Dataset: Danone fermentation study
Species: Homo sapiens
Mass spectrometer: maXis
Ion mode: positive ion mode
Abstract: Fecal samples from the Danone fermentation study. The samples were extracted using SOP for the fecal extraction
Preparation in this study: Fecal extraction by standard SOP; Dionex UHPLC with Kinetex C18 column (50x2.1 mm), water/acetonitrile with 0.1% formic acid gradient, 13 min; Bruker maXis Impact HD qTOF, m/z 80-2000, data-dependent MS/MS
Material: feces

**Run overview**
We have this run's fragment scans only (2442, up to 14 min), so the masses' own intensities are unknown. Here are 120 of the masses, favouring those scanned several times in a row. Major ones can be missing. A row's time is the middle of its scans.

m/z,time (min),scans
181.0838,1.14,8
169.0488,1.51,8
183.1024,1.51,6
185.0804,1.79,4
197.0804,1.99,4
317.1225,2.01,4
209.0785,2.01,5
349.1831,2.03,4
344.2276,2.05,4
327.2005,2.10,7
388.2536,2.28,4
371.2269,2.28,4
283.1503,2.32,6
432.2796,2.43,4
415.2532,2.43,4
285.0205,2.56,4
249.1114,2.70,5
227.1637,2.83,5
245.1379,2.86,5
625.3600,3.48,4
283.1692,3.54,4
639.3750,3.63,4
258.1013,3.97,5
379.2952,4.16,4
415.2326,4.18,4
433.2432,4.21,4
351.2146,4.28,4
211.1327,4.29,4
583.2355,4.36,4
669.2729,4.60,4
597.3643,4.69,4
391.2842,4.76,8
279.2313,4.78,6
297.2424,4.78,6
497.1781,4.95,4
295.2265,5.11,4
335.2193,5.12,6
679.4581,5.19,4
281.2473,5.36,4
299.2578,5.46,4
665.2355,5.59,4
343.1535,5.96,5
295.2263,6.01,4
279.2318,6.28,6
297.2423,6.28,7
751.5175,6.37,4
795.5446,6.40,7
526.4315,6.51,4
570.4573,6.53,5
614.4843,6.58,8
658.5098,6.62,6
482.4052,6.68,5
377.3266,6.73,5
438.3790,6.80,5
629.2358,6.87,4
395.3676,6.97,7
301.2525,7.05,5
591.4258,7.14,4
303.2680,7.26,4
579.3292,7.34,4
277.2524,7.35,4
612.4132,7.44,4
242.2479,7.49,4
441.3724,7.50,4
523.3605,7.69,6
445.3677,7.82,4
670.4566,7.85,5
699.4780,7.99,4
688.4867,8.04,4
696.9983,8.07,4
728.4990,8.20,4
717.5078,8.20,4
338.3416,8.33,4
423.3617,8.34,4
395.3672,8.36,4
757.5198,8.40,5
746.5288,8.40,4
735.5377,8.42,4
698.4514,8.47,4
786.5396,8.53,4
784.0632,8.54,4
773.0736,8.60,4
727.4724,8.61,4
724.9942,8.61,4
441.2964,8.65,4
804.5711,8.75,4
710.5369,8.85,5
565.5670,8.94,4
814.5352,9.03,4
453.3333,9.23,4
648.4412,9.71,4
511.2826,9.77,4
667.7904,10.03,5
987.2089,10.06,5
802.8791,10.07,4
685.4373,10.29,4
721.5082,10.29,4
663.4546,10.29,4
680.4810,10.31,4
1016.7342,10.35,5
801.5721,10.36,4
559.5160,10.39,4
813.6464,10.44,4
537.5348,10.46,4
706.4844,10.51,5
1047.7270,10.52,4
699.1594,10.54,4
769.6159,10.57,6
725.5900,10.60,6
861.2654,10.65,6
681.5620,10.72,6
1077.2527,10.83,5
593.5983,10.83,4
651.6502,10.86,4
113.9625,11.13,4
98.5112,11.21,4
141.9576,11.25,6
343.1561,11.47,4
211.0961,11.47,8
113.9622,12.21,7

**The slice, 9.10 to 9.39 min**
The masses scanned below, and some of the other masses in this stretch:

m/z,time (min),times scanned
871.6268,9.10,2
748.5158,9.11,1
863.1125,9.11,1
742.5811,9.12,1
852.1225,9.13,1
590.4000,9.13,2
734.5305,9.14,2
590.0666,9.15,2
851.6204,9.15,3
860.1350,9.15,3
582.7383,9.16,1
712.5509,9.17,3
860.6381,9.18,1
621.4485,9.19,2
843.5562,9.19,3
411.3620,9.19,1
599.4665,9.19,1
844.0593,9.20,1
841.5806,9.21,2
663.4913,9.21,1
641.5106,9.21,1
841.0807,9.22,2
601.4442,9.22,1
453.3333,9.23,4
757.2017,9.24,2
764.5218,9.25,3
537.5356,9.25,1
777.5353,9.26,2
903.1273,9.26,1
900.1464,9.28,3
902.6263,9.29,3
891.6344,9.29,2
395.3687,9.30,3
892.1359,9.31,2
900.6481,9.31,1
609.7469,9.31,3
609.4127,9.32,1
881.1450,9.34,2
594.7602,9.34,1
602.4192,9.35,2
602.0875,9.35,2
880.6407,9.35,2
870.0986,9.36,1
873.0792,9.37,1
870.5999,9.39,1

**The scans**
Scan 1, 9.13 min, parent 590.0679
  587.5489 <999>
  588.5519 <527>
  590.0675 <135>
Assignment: Likely inorganic or metal-containing ion. (p = 0.80)

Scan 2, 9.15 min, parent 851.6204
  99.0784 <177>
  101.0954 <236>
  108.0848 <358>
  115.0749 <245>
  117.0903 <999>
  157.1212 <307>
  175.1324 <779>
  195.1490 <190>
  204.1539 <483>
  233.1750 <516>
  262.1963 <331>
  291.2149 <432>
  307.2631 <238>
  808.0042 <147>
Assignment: Fragments with one fitting formula: 157.1212 C9H17O2+, 117.0903 C6H13O2+, 115.0749 C6H11O2+, 101.0954 C6H13O+. Formula: undetermined. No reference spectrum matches.

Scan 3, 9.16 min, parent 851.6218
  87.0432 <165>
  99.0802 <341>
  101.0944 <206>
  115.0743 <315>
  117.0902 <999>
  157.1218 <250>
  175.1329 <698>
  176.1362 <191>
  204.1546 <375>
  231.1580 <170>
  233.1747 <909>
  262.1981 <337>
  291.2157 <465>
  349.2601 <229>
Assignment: Fragments with one fitting formula: 157.1218 C9H17O2+, 117.0902 C6H13O2+, 115.0743 C6H11O2+, 99.0802 C6H11O+, 87.0432 C4H7O2+. Formula: undetermined. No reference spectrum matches.

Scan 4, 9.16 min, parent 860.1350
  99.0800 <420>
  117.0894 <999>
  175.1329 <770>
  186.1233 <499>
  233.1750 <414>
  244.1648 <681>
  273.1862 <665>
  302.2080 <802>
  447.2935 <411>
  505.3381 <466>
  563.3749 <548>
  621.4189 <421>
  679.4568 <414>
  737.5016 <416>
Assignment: Fragments with one fitting formula: 99.0800 C6H11O+. Formula: undetermined. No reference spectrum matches.

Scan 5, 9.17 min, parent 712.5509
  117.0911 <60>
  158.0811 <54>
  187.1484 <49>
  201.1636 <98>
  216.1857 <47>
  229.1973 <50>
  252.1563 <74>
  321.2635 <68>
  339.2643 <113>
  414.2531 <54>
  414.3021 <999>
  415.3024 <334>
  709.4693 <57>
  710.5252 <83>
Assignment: Composition C44H74NO6+; not identified further. This scan alone may not settle the call.

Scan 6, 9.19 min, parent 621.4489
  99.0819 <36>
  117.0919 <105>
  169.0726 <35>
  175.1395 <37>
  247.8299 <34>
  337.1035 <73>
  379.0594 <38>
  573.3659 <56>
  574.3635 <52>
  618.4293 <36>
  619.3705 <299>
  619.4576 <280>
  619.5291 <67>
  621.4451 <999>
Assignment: Ion formula probably C38H62NaO5+. This ion alone may not settle the call.

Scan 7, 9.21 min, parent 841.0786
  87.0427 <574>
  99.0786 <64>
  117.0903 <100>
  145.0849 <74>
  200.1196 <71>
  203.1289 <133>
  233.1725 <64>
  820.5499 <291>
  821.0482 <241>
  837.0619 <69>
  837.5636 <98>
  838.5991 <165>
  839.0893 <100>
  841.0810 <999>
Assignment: Fragments with one fitting formula: 145.0849 C7H13O3+, 117.0903 C6H13O2+. Formula: undetermined. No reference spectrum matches.

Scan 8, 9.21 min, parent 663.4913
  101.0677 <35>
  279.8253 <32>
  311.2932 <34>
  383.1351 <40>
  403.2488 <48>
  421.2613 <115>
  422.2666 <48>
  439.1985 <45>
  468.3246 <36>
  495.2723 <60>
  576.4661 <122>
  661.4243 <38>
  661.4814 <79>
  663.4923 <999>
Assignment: Ion formula probably C36H68N2NaO7+. This scan alone may not settle the call.

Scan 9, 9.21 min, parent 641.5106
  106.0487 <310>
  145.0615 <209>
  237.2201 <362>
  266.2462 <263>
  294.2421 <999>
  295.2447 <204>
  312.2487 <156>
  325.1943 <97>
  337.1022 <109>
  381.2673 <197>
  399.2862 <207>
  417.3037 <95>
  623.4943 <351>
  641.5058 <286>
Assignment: Likely formula C36H68N2O7 ([M+H]+, ion C36H69N2O7+). (p = 0.94). Class: Carboxylic acids and derivatives.
Chance of each structure for C36H68N2O7 [M+H]+: Topostin D (D640), CCCCCCCCCCCCCC(CC(=O)NCC(=O)NC(CO)C(=O)O)OC(=O)CCCCCCCCCCCC(C)C, p=0.14 | CC(C)CCCCCCCCCCCC(=O)OC(CCCCCCCCCCC(C)C)CC(=O)NCC(=O)NC(CO)C(=O)O, p=0.14 | NAGlySer 15:0/16:0, CCCCCCCCCCCCCCC(=O)OC(CCCCCCCC)CCCCCCC(=O)NCC(=O)NC(CO)C(=O)O, p=0.04 | something else, p=0.68

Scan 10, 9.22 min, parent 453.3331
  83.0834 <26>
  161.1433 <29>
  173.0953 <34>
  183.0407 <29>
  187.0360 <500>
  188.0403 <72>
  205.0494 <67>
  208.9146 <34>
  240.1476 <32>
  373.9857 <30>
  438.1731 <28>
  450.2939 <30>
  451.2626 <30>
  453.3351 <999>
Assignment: Ranked ion formulas (unconfirmed): C23H50O6P+, score 0.09. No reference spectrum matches.

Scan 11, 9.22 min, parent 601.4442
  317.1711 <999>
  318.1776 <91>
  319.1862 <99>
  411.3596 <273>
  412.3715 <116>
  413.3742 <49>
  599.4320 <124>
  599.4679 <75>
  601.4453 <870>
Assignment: Ion formula probably C37H61O6+. This scan alone may not settle the call.

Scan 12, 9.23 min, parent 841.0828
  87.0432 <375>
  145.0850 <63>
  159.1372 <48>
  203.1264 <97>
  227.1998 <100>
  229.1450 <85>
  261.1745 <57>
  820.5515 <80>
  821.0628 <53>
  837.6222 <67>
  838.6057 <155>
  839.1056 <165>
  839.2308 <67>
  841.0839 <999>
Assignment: Fragments with one fitting formula: 159.1372 C9H19O2+, 145.0850 C7H13O3+, 87.0432 C4H7O2+. Formula: undetermined. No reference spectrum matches.

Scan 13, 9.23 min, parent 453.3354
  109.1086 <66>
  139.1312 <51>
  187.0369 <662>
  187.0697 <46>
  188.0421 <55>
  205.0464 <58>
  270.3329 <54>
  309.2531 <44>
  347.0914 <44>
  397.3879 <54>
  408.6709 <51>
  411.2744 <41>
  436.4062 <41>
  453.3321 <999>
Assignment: Ion formula probably C30H45O3+. This scan alone may not settle the call.

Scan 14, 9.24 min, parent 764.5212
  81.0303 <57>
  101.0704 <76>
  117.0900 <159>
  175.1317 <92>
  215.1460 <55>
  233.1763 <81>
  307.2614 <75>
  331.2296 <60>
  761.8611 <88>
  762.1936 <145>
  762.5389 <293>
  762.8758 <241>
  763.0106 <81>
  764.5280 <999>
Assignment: Fragments with one fitting formula: 117.0900 C6H13O2+, 101.0704 C4H9N2O+. Formula: undetermined. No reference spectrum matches.

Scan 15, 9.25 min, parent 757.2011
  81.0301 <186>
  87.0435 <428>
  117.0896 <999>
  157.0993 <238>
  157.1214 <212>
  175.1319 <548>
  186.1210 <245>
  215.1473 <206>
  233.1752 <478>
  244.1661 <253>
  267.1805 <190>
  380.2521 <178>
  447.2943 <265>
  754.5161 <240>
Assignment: Fragments with one fitting formula: 157.1214 C9H17O2+, 87.0435 C4H7O2+. Formula: undetermined. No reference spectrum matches.

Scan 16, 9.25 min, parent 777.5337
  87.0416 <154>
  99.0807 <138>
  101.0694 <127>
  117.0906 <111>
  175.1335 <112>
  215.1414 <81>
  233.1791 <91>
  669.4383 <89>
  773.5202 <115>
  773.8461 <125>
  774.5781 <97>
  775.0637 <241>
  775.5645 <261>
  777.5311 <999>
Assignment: Fragments with one fitting formula: 117.0906 C6H13O2+. Formula: undetermined. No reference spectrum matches.

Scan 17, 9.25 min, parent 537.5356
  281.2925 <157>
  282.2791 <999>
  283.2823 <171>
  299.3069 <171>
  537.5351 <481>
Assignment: Ion formula probably C34H69N2O2+. This scan alone may not settle the call.

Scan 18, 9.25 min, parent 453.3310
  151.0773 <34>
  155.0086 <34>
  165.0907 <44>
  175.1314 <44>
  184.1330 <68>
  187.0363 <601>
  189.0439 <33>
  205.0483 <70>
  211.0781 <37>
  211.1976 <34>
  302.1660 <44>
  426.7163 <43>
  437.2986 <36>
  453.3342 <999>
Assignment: Fragments with one fitting formula: 165.0907 C10H13O2+. Formula: undetermined. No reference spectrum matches.

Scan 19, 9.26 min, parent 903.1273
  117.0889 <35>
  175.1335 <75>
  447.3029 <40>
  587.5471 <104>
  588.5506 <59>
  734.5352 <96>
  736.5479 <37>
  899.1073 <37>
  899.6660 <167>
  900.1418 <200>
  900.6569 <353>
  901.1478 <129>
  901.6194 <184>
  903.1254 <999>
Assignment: Formula: undetermined. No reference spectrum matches.

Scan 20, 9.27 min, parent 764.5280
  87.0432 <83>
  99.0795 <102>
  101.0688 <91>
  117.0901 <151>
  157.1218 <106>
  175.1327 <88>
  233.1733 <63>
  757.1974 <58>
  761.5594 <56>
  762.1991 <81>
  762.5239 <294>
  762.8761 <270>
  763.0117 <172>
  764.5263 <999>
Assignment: Fragments with one fitting formula: 157.1218 C9H17O2+, 117.0901 C6H13O2+, 99.0795 C6H11O+, 87.0432 C4H7O2+. Formula: undetermined. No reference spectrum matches.

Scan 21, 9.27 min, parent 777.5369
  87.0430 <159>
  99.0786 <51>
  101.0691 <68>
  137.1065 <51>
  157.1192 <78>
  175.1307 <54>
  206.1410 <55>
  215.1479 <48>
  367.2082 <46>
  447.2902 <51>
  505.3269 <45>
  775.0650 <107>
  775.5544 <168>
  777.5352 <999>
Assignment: Fragments with one fitting formula: 137.1065 C8H13N2+. Formula: undetermined. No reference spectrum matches.

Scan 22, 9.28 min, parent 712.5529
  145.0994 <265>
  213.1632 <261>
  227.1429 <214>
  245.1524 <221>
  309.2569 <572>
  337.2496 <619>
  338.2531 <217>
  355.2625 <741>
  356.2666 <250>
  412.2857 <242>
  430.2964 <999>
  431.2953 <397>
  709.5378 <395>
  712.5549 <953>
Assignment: Formula: undetermined. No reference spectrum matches.

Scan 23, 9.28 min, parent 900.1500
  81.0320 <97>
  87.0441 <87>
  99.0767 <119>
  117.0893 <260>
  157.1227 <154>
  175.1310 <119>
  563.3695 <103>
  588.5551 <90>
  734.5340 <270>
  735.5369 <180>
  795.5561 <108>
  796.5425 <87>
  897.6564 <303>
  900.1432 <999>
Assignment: Fragments with one fitting formula: 87.0441 C4H7O2+. Formula: undetermined. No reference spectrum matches.

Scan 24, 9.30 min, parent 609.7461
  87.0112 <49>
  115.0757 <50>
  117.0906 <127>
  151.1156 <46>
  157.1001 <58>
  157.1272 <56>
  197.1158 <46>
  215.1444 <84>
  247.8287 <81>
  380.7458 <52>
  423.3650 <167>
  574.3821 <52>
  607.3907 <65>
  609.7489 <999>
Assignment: Fragments with one fitting formula: 157.1001 C12H13+, 117.0906 C6H13O2+. Formula: undetermined. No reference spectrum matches.

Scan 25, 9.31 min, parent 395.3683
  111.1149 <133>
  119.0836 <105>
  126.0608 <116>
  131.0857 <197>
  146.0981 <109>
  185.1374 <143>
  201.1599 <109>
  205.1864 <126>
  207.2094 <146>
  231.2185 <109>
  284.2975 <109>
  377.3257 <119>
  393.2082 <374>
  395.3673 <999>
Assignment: Ion formula probably C29H47+. This scan alone may not settle the call. Some main peaks are unassigned, so the spectrum may be mixed.

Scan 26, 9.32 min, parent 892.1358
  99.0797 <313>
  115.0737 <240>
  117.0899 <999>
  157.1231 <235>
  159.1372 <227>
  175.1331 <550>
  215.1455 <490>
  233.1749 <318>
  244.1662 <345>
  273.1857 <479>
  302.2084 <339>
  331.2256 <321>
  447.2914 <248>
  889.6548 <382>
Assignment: Fragments with one fitting formula: 159.1372 C9H19O2+, 99.0797 C6H11O+. Formula: undetermined. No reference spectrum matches.

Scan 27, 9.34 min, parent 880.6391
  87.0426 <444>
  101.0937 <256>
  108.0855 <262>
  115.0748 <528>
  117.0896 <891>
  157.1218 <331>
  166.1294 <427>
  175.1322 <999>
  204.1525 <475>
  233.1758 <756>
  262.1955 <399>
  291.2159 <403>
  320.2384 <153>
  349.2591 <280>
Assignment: Fragments with one fitting formula: 157.1218 C9H17O2+, 115.0748 C6H11O2+. Formula: undetermined. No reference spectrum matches.

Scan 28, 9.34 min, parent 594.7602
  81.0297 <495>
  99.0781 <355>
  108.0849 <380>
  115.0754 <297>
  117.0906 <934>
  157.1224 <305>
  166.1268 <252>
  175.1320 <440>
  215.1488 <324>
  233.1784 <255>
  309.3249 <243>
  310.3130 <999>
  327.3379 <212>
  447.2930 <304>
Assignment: Fragments with one fitting formula: 117.0906 C6H13O2+. Formula: undetermined. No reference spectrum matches.

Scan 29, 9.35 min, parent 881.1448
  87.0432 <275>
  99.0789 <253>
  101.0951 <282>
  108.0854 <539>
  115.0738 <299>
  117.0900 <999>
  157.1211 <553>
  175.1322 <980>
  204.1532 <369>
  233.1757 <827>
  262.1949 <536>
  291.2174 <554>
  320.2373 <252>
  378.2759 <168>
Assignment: Fragments with one fitting formula: 157.1211 C9H17O2+, 117.0900 C6H13O2+, 87.0432 C4H7O2+. Formula: undetermined. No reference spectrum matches.

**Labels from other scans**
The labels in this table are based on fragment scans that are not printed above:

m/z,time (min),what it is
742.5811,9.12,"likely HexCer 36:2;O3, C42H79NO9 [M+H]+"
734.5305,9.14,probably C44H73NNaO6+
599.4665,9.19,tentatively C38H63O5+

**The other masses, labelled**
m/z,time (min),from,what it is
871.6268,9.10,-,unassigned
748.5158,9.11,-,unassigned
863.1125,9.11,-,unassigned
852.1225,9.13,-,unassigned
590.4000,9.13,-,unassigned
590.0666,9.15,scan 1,probably an inorganic or metal-containing ion
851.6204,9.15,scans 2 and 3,unassigned
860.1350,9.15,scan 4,unassigned
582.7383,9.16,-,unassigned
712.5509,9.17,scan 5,probably C44H74NO6+
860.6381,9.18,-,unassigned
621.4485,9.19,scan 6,tentatively C38H62NaO5+
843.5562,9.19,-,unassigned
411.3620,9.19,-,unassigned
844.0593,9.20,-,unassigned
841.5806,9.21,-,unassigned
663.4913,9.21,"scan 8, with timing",probably [M+Na]+ of the molecule that gives 641.5106 (C36H68N2O7)
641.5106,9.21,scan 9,probably C36H68N2O7 [M+H]+
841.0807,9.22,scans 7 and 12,unassigned
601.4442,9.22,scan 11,tentatively C37H61O6+
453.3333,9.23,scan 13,tentatively C30H45O3+
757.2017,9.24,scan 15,unassigned
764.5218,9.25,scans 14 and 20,unassigned
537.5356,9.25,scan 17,tentatively C34H69N2O2+
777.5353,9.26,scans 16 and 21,unassigned
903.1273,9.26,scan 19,unassigned
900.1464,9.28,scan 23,unassigned
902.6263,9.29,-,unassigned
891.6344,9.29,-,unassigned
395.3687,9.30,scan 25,tentatively C29H47+ (the spectrum may be mixed)
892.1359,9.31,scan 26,unassigned
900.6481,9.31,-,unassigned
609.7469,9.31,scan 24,unassigned
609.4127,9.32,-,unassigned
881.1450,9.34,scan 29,unassigned
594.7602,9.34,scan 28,unassigned
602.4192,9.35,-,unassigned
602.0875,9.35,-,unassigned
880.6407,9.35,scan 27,unassigned
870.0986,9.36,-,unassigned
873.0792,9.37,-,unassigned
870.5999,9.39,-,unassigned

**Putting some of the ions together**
- At 9.21 min, 2 masses probably come from one molecule, C36H68N2O7: 641.5106 [M+H]+ and 663.4913 [M+Na]+.